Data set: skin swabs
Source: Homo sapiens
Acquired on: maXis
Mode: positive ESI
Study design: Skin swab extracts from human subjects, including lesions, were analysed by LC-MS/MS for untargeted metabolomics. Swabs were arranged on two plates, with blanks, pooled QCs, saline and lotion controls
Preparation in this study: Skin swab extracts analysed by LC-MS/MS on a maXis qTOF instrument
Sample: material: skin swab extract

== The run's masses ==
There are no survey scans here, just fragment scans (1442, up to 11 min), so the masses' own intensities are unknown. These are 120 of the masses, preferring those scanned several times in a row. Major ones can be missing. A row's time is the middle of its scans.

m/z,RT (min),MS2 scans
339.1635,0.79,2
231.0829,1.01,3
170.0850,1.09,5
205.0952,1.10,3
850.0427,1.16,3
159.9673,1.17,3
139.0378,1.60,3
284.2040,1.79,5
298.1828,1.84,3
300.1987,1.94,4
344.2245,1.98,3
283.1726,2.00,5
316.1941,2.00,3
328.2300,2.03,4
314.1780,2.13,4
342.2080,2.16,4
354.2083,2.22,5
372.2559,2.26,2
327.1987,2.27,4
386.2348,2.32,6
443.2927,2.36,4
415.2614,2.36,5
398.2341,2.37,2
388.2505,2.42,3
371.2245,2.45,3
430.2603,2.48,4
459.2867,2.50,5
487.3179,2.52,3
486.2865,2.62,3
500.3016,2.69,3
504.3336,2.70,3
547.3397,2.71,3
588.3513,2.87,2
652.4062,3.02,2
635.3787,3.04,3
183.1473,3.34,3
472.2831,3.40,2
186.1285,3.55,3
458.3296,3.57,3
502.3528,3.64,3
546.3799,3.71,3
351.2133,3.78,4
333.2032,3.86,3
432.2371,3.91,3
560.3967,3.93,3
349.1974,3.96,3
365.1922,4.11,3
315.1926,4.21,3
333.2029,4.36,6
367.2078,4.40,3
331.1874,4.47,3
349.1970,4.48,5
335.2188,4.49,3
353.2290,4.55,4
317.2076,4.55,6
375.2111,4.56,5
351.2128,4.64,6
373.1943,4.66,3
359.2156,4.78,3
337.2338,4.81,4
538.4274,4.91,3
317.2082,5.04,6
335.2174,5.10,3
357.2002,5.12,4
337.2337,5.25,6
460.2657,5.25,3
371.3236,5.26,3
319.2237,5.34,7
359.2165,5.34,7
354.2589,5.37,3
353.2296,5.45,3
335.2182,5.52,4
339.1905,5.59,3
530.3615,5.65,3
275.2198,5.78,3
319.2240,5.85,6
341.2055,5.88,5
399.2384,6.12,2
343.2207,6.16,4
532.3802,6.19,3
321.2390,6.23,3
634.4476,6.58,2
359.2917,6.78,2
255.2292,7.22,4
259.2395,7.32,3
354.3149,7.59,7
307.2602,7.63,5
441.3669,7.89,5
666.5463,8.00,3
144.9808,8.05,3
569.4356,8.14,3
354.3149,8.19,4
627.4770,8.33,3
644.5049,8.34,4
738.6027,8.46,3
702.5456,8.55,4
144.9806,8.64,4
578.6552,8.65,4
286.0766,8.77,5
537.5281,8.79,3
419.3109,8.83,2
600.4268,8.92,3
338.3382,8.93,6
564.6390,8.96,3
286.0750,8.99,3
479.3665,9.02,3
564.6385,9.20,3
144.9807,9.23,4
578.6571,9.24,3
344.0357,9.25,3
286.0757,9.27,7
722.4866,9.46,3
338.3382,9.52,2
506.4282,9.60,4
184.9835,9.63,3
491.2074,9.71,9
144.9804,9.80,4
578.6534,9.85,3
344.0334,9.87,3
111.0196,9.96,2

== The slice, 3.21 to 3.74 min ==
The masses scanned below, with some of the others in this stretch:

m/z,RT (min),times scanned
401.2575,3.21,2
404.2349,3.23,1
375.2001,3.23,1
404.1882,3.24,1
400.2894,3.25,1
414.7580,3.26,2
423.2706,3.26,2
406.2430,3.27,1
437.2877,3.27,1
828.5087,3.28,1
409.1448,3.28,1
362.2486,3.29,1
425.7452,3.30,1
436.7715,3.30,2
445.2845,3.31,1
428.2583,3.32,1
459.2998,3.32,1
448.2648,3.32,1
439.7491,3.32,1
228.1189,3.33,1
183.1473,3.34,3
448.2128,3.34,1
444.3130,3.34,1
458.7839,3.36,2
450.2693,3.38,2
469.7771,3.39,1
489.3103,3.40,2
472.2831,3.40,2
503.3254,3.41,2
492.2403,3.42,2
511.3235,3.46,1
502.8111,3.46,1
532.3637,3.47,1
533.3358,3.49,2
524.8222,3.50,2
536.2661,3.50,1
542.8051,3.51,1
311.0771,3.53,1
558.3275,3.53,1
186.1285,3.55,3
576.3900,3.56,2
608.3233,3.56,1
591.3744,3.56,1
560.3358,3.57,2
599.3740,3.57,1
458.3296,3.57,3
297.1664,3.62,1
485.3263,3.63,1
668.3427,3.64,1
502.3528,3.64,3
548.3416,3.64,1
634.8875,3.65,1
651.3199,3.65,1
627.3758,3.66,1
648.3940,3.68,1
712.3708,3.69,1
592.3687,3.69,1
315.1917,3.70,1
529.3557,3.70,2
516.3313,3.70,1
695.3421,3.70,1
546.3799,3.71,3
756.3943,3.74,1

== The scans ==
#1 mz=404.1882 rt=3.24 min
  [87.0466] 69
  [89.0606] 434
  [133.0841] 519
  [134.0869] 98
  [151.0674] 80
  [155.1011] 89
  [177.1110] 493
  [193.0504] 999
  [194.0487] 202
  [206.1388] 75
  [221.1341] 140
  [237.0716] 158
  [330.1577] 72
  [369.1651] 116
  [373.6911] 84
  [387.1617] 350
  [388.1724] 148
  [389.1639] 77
C18H30NO9+; most likely C18H26O9 as [M+NH4]+. No structure assigned. (p = 0.88). Class: Benzene and substituted derivatives. A better scan would help confirm this.
Peaks:
  387.1617 C18H27O9+
  330.1577 C15H24NO7+
  221.1341 C17H17+
  206.1388 C9H20NO4+
  193.0504 C10H9O4+
  177.1110 C8H17O4+
  133.0841 C6H13O3+
  89.0606 C4H9O2+
Chance of each structure for C18H26O9 [M+NH4]+:
  O=C(O)c1ccccc1C(=O)OCCOCCOCCOCCOCCO (in silico) (0.10)
  not listed (0.90)

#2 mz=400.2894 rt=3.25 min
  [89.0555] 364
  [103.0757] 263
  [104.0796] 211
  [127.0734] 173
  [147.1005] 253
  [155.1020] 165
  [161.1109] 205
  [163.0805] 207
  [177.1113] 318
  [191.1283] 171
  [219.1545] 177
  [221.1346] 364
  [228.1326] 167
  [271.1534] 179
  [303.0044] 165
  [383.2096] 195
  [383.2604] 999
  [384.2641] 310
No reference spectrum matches. No formula scored well. Mass differences fit NH3 to 383.2604.

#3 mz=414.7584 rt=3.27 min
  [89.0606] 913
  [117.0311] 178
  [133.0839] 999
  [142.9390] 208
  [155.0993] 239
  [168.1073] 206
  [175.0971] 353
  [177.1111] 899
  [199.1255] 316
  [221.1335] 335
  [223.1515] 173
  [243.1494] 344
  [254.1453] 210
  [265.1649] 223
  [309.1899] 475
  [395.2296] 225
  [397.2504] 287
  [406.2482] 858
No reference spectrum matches. No formula scored well. Small ions: 89.0606 C4H9O2+.

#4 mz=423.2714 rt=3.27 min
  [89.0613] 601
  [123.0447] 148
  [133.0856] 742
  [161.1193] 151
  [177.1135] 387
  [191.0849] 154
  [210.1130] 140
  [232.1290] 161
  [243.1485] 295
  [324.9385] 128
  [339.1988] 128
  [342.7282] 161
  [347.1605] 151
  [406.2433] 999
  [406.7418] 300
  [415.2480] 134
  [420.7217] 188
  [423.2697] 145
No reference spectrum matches. No formula scored well. Mass differences fit NH3 to 406.2433. Small ions: 89.0613 C4H9O2+.

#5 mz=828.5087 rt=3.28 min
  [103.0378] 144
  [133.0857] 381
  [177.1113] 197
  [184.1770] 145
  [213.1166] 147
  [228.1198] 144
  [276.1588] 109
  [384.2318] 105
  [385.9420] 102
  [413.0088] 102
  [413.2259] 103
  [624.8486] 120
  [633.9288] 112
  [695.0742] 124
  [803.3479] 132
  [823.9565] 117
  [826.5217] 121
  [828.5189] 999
Best ion formula, uncertain: C36H78NO19+. A better scan would help confirm this.

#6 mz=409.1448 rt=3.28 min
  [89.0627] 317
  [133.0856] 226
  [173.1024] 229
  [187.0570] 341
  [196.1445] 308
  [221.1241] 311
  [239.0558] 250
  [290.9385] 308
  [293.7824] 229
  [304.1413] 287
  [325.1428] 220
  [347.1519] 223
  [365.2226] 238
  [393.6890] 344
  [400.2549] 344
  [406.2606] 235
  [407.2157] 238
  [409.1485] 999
Appears at about the same time as scan 1, and the two masses fit one molecule, C18H26O9, as [M+NH4]+ there and [M+Na]+ here. The ion is then C18H26NaO9+.

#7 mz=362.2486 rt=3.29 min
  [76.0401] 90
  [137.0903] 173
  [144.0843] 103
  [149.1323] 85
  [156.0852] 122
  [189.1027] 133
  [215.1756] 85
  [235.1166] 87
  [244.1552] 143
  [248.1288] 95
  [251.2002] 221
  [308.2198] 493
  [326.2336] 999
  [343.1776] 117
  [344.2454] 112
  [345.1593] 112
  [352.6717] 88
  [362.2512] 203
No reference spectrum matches. No formula scored well. Mass differences fit 3 H2O to 308.2198. Small ions: 76.0401 C2H6NO2+.

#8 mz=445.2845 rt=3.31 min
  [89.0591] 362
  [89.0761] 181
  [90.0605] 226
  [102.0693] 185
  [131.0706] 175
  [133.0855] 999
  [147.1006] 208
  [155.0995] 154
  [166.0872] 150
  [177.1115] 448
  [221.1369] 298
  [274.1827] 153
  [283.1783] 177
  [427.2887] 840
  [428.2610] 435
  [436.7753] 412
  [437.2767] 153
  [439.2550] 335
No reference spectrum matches. No formula scored well. Mass differences fit NH3 to 428.2610. Small ions: 89.0591 C4H9O2+.

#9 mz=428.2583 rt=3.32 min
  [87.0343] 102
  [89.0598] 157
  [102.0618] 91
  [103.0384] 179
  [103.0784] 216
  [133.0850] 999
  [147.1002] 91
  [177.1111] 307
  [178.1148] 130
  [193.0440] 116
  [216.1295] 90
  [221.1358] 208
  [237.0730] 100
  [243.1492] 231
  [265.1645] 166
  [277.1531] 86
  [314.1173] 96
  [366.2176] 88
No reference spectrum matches. No formula scored well. Small ions: 103.0384 C4H7O3+, 89.0598 C4H9O2+.

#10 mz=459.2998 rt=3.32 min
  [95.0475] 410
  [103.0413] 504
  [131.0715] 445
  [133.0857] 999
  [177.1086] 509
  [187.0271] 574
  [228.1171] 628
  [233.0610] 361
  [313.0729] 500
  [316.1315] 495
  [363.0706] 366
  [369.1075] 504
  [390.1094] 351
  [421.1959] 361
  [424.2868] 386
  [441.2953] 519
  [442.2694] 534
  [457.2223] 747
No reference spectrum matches. No formula scored well. Mass differences fit NH3 to 442.2694.

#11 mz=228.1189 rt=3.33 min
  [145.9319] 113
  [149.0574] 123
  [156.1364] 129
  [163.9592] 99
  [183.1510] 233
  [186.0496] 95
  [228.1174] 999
Best ion formula, uncertain: C9H19NNaO4+. This ion alone may not settle the call.

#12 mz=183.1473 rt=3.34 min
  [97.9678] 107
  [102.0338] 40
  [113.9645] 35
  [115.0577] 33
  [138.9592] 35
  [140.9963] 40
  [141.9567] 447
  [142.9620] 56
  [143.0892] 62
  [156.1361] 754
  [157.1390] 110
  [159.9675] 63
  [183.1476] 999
Best ion formula, uncertain: C10H19N2O+. A better scan would help confirm this. Much of the strong signal is not assigned to this ion.

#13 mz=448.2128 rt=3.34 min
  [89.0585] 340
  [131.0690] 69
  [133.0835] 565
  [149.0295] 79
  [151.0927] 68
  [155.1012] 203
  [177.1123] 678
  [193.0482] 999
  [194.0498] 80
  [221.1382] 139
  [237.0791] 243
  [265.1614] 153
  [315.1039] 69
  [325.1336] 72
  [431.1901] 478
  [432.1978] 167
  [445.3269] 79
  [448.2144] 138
Best ion formula, uncertain: C20H34NO10+. A better scan would help confirm this. (p = 0.68).
Peaks:
  448.2144 precursor
  431.1901 C20H31O10+
  315.1039 C14H19O8+
  221.1382 C10H21O5+
  193.0482 C10H9O4+
  177.1123 C8H17O4+
  131.0690 C6H11O3+
  89.0585 C4H9O2+

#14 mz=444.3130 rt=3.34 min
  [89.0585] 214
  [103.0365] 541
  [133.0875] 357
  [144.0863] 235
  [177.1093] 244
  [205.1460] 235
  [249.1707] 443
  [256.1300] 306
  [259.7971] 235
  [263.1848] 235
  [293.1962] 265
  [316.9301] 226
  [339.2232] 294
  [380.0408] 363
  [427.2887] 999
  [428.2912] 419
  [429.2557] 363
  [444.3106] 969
Best ion formula, uncertain: C20H46NO9+. The call may need more than this one scan. Much of the strong signal is not assigned to this ion.

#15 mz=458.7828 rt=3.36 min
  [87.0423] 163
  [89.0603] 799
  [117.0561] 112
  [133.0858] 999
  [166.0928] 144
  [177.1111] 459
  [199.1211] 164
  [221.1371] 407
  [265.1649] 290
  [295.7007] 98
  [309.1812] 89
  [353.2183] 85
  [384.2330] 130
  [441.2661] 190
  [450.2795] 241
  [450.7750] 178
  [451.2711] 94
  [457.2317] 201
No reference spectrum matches. No formula scored well. Small ions: 89.0603 C4H9O2+, 87.0423 C4H7O2+.

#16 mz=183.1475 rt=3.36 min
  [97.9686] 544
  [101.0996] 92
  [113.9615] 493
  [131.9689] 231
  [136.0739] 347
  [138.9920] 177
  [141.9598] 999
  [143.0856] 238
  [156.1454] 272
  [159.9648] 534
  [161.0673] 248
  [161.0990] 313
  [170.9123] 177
Best ion formula, uncertain: C10H19N2O+. A better scan would help confirm this. Much of the strong signal is not assigned to this ion.

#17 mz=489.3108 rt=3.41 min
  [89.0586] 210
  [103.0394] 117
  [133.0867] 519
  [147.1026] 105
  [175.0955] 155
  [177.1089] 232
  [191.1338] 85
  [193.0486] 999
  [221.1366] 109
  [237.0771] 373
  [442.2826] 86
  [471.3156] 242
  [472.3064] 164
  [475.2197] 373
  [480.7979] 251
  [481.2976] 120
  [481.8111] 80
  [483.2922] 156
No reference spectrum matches. No formula scored well. Small ions: 89.0586 C4H9O2+.

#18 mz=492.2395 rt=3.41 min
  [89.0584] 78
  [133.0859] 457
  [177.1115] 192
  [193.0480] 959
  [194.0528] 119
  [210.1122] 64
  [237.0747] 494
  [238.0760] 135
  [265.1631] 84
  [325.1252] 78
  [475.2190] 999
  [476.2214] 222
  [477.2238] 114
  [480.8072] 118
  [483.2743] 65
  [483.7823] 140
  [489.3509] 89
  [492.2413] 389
C22H38NO11+; most likely C22H34O11 as [M+NH4]+. No structure assigned. (p = 0.92). Class: Benzene and substituted derivatives.
Peaks:
  492.2413 precursor
  475.2190 C22H35O11+
  265.1631 C12H25O6+
  237.0747 C12H13O5+
  210.1122 C11H16NO3+
  193.0480 C10H9O4+
  177.1115 C8H17O4+
  133.0859 C6H13O3+
  89.0584 C4H9O2+
Chance of each structure for C22H34O11 [M+NH4]+:
  O=C(O)c1ccccc1C(=O)OCCOCCOCCOCCOCCOCCOCCO (in silico) (0.12)
  not listed (0.88)

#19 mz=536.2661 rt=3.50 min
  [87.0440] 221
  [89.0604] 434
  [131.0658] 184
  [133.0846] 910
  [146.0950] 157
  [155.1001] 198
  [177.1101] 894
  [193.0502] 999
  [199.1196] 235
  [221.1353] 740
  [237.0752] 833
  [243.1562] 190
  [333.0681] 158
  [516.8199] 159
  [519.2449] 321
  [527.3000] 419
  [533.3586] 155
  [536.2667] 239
The ion is C24H42NO12+. (p = 0.95). Class: Benzene and substituted derivatives.
Peaks:
  536.2667 precursor
  519.2449 C24H39O12+
  243.1562 C13H23O4+
  237.0752 C12H13O5+
  193.0502 C10H9O4+
  177.1101 C8H17O4+
  133.0846 C6H13O3+
  89.0604 C4H9O2+
  87.0440 C4H7O2+

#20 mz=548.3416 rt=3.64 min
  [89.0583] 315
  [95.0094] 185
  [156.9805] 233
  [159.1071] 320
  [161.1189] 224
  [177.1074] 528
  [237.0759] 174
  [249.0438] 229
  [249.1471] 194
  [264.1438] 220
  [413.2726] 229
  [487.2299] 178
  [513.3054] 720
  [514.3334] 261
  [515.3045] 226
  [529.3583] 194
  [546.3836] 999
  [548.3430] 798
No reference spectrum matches. No formula scored well. Mass differences fit H2O + NH3 to 513.3054. Small ions: 89.0583 C4H9O2+.

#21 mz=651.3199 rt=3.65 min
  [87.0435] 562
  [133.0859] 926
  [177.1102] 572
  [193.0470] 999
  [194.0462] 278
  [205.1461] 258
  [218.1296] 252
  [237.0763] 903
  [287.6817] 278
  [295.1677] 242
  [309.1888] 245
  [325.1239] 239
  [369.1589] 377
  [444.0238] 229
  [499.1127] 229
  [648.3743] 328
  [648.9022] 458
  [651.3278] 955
Best ion formula, uncertain: C30H51O15+. This ion alone may not settle the call. (p = 0.73).
Peaks:
  651.3278 precursor
  309.1888 C14H29O7+
  295.1677 C20H23O2+
  237.0763 C12H13O5+
  193.0470 C10H9O4+
  177.1102 C8H17O4+
  133.0859 C6H13O3+
  87.0435 C4H7O2+

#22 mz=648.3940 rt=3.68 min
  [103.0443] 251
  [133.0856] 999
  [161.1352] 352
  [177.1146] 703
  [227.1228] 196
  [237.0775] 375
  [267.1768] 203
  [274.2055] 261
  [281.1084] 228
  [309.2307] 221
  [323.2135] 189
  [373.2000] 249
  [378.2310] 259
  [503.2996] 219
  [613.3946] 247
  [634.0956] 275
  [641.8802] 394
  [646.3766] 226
Best ion formula, uncertain: C32H58NO12+. A better scan would help confirm this. (p = 0.75).
Peaks:
  237.0775 C12H13O5+
  133.0856 C6H13O3+

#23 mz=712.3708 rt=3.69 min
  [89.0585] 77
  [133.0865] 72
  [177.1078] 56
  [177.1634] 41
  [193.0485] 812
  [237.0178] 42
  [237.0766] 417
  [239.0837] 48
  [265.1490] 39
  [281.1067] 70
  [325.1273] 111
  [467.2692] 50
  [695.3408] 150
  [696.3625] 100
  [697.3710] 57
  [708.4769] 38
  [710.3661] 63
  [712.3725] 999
Best ion formula, uncertain: C32H58NO16+. A better scan would help confirm this. (p = 0.75).
Peaks:
  712.3725 precursor
  695.3408 C32H55O16+
  325.1273 C16H21O7+
  237.0766 C12H13O5+
  193.0485 C10H9O4+
  177.1634 C13H21+
  133.0865 C6H13O3+
  89.0585 C4H9O2+

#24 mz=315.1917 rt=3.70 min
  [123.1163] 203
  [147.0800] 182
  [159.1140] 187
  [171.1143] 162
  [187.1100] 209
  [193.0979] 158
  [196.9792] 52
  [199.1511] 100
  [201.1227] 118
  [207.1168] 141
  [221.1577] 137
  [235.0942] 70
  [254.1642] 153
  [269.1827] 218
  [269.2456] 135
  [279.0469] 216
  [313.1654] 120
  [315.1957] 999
Best ion formula, uncertain: C20H27O3+. A better scan would help confirm this.

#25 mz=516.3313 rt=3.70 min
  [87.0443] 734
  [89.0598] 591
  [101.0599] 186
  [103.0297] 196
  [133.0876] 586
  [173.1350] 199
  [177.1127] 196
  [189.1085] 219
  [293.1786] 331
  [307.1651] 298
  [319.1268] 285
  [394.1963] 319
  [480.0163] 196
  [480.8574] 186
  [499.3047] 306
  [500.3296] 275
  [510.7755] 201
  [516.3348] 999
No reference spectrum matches. No formula scored well. Mass differences fit NH3 to 499.3047. Small ions: 89.0598 C4H9O2+, 87.0443 C4H7O2+.

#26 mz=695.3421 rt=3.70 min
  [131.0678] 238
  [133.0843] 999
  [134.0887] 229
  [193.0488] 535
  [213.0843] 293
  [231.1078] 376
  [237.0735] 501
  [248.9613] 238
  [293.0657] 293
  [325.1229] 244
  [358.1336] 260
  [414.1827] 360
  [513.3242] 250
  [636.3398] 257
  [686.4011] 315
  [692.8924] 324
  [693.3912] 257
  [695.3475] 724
Best ion formula, uncertain: C32H55O16+. This ion alone may not settle the call.

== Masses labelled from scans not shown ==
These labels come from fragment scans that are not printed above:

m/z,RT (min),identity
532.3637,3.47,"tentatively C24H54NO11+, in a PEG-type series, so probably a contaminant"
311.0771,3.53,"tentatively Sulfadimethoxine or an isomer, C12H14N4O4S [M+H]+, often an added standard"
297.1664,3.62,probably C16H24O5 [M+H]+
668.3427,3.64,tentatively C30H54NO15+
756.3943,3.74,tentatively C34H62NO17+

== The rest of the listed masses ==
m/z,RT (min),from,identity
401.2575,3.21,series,"probably an ethoxylated polymer, in a series 44.026 Da apart in neutral mass"
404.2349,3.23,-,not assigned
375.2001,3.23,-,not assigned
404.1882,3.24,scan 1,probably C18H26O9 [M+NH4]+
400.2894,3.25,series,"probably an ethoxylated polymer, in a series 44.026 Da apart in neutral mass"
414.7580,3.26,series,"probably an ethoxylated polymer, in a series 44.026 Da apart in neutral mass"
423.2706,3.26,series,"probably an ethoxylated polymer, in a series 44.026 Da apart in neutral mass"
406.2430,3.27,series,"probably an ethoxylated polymer, in a series 44.026 Da apart in neutral mass"
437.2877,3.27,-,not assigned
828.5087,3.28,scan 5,"tentatively C36H78NO19+, in a PEG-type series, so probably a contaminant"
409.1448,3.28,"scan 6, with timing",probably [M+Na]+ of the molecule that gives 404.1882 (C18H26O9)
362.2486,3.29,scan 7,not assigned
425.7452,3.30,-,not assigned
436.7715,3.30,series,"probably an ethoxylated polymer, in a series 44.026 Da apart in neutral mass"
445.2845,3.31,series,"probably an ethoxylated polymer, in a series 44.026 Da apart in neutral mass"
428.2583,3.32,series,"probably an ethoxylated polymer, in a series 44.026 Da apart in neutral mass"
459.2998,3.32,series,"probably an ethoxylated polymer, in a series 44.026 Da apart in neutral mass"
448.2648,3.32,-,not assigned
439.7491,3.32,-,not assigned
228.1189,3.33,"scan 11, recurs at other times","tentatively C9H19NNaO4+ (perhaps background, or a peak's tail)"
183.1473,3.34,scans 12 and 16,tentatively C10H19N2O+ (the spectrum may be mixed)
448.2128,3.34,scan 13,tentatively C20H34NO10+
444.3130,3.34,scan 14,"tentatively C20H46NO9+ (the spectrum may be mixed), in a PEG-type series, so probably a contaminant"
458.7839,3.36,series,"probably an ethoxylated polymer, in a series 44.026 Da apart in neutral mass"
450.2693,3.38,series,"probably an ethoxylated polymer, in a series 44.026 Da apart in neutral mass"
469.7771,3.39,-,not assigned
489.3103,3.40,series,"probably an ethoxylated polymer, in a series 44.026 Da apart in neutral mass"
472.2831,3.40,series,"probably an ethoxylated polymer, in a series 44.026 Da apart in neutral mass"
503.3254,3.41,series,"probably an ethoxylated polymer, in a series 44.026 Da apart in neutral mass"
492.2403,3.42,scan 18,probably C22H34O11 [M+NH4]+
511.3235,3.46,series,"probably an ethoxylated polymer, in a series 44.026 Da apart in neutral mass"
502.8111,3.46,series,"probably an ethoxylated polymer, in a series 44.026 Da apart in neutral mass"
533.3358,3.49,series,"probably an ethoxylated polymer, in a series 44.026 Da apart in neutral mass"
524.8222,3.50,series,"probably an ethoxylated polymer, in a series 44.026 Da apart in neutral mass"
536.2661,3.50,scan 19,C24H42NO12+
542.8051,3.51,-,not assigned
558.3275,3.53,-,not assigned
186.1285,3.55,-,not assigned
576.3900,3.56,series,"probably an ethoxylated polymer, in a series 44.026 Da apart in neutral mass"
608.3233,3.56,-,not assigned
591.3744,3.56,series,"probably an ethoxylated polymer, in a series 44.026 Da apart in neutral mass"
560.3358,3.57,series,"probably an ethoxylated polymer, in a series 44.026 Da apart in neutral mass"
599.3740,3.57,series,"probably an ethoxylated polymer, in a series 44.026 Da apart in neutral mass"
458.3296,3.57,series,"probably an ethoxylated polymer, in a series 44.026 Da apart in neutral mass"
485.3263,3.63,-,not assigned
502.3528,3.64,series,"probably an ethoxylated polymer, in a series 44.026 Da apart in neutral mass"
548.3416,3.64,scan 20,not assigned
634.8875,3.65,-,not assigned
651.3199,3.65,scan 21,tentatively C30H51O15+
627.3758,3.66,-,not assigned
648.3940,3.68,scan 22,tentatively C32H58NO12+
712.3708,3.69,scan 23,tentatively C32H58NO16+
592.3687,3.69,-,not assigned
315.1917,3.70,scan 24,tentatively C20H27O3+
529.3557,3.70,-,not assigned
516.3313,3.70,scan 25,not assigned
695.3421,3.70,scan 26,tentatively C32H55O16+
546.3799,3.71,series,"probably an ethoxylated polymer, in a series 44.026 Da apart in neutral mass"

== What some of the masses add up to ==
- At 3.24 min, 2 masses probably come from one molecule, C18H26O9: 404.1882 [M+NH4]+ and 409.1448 [M+Na]+.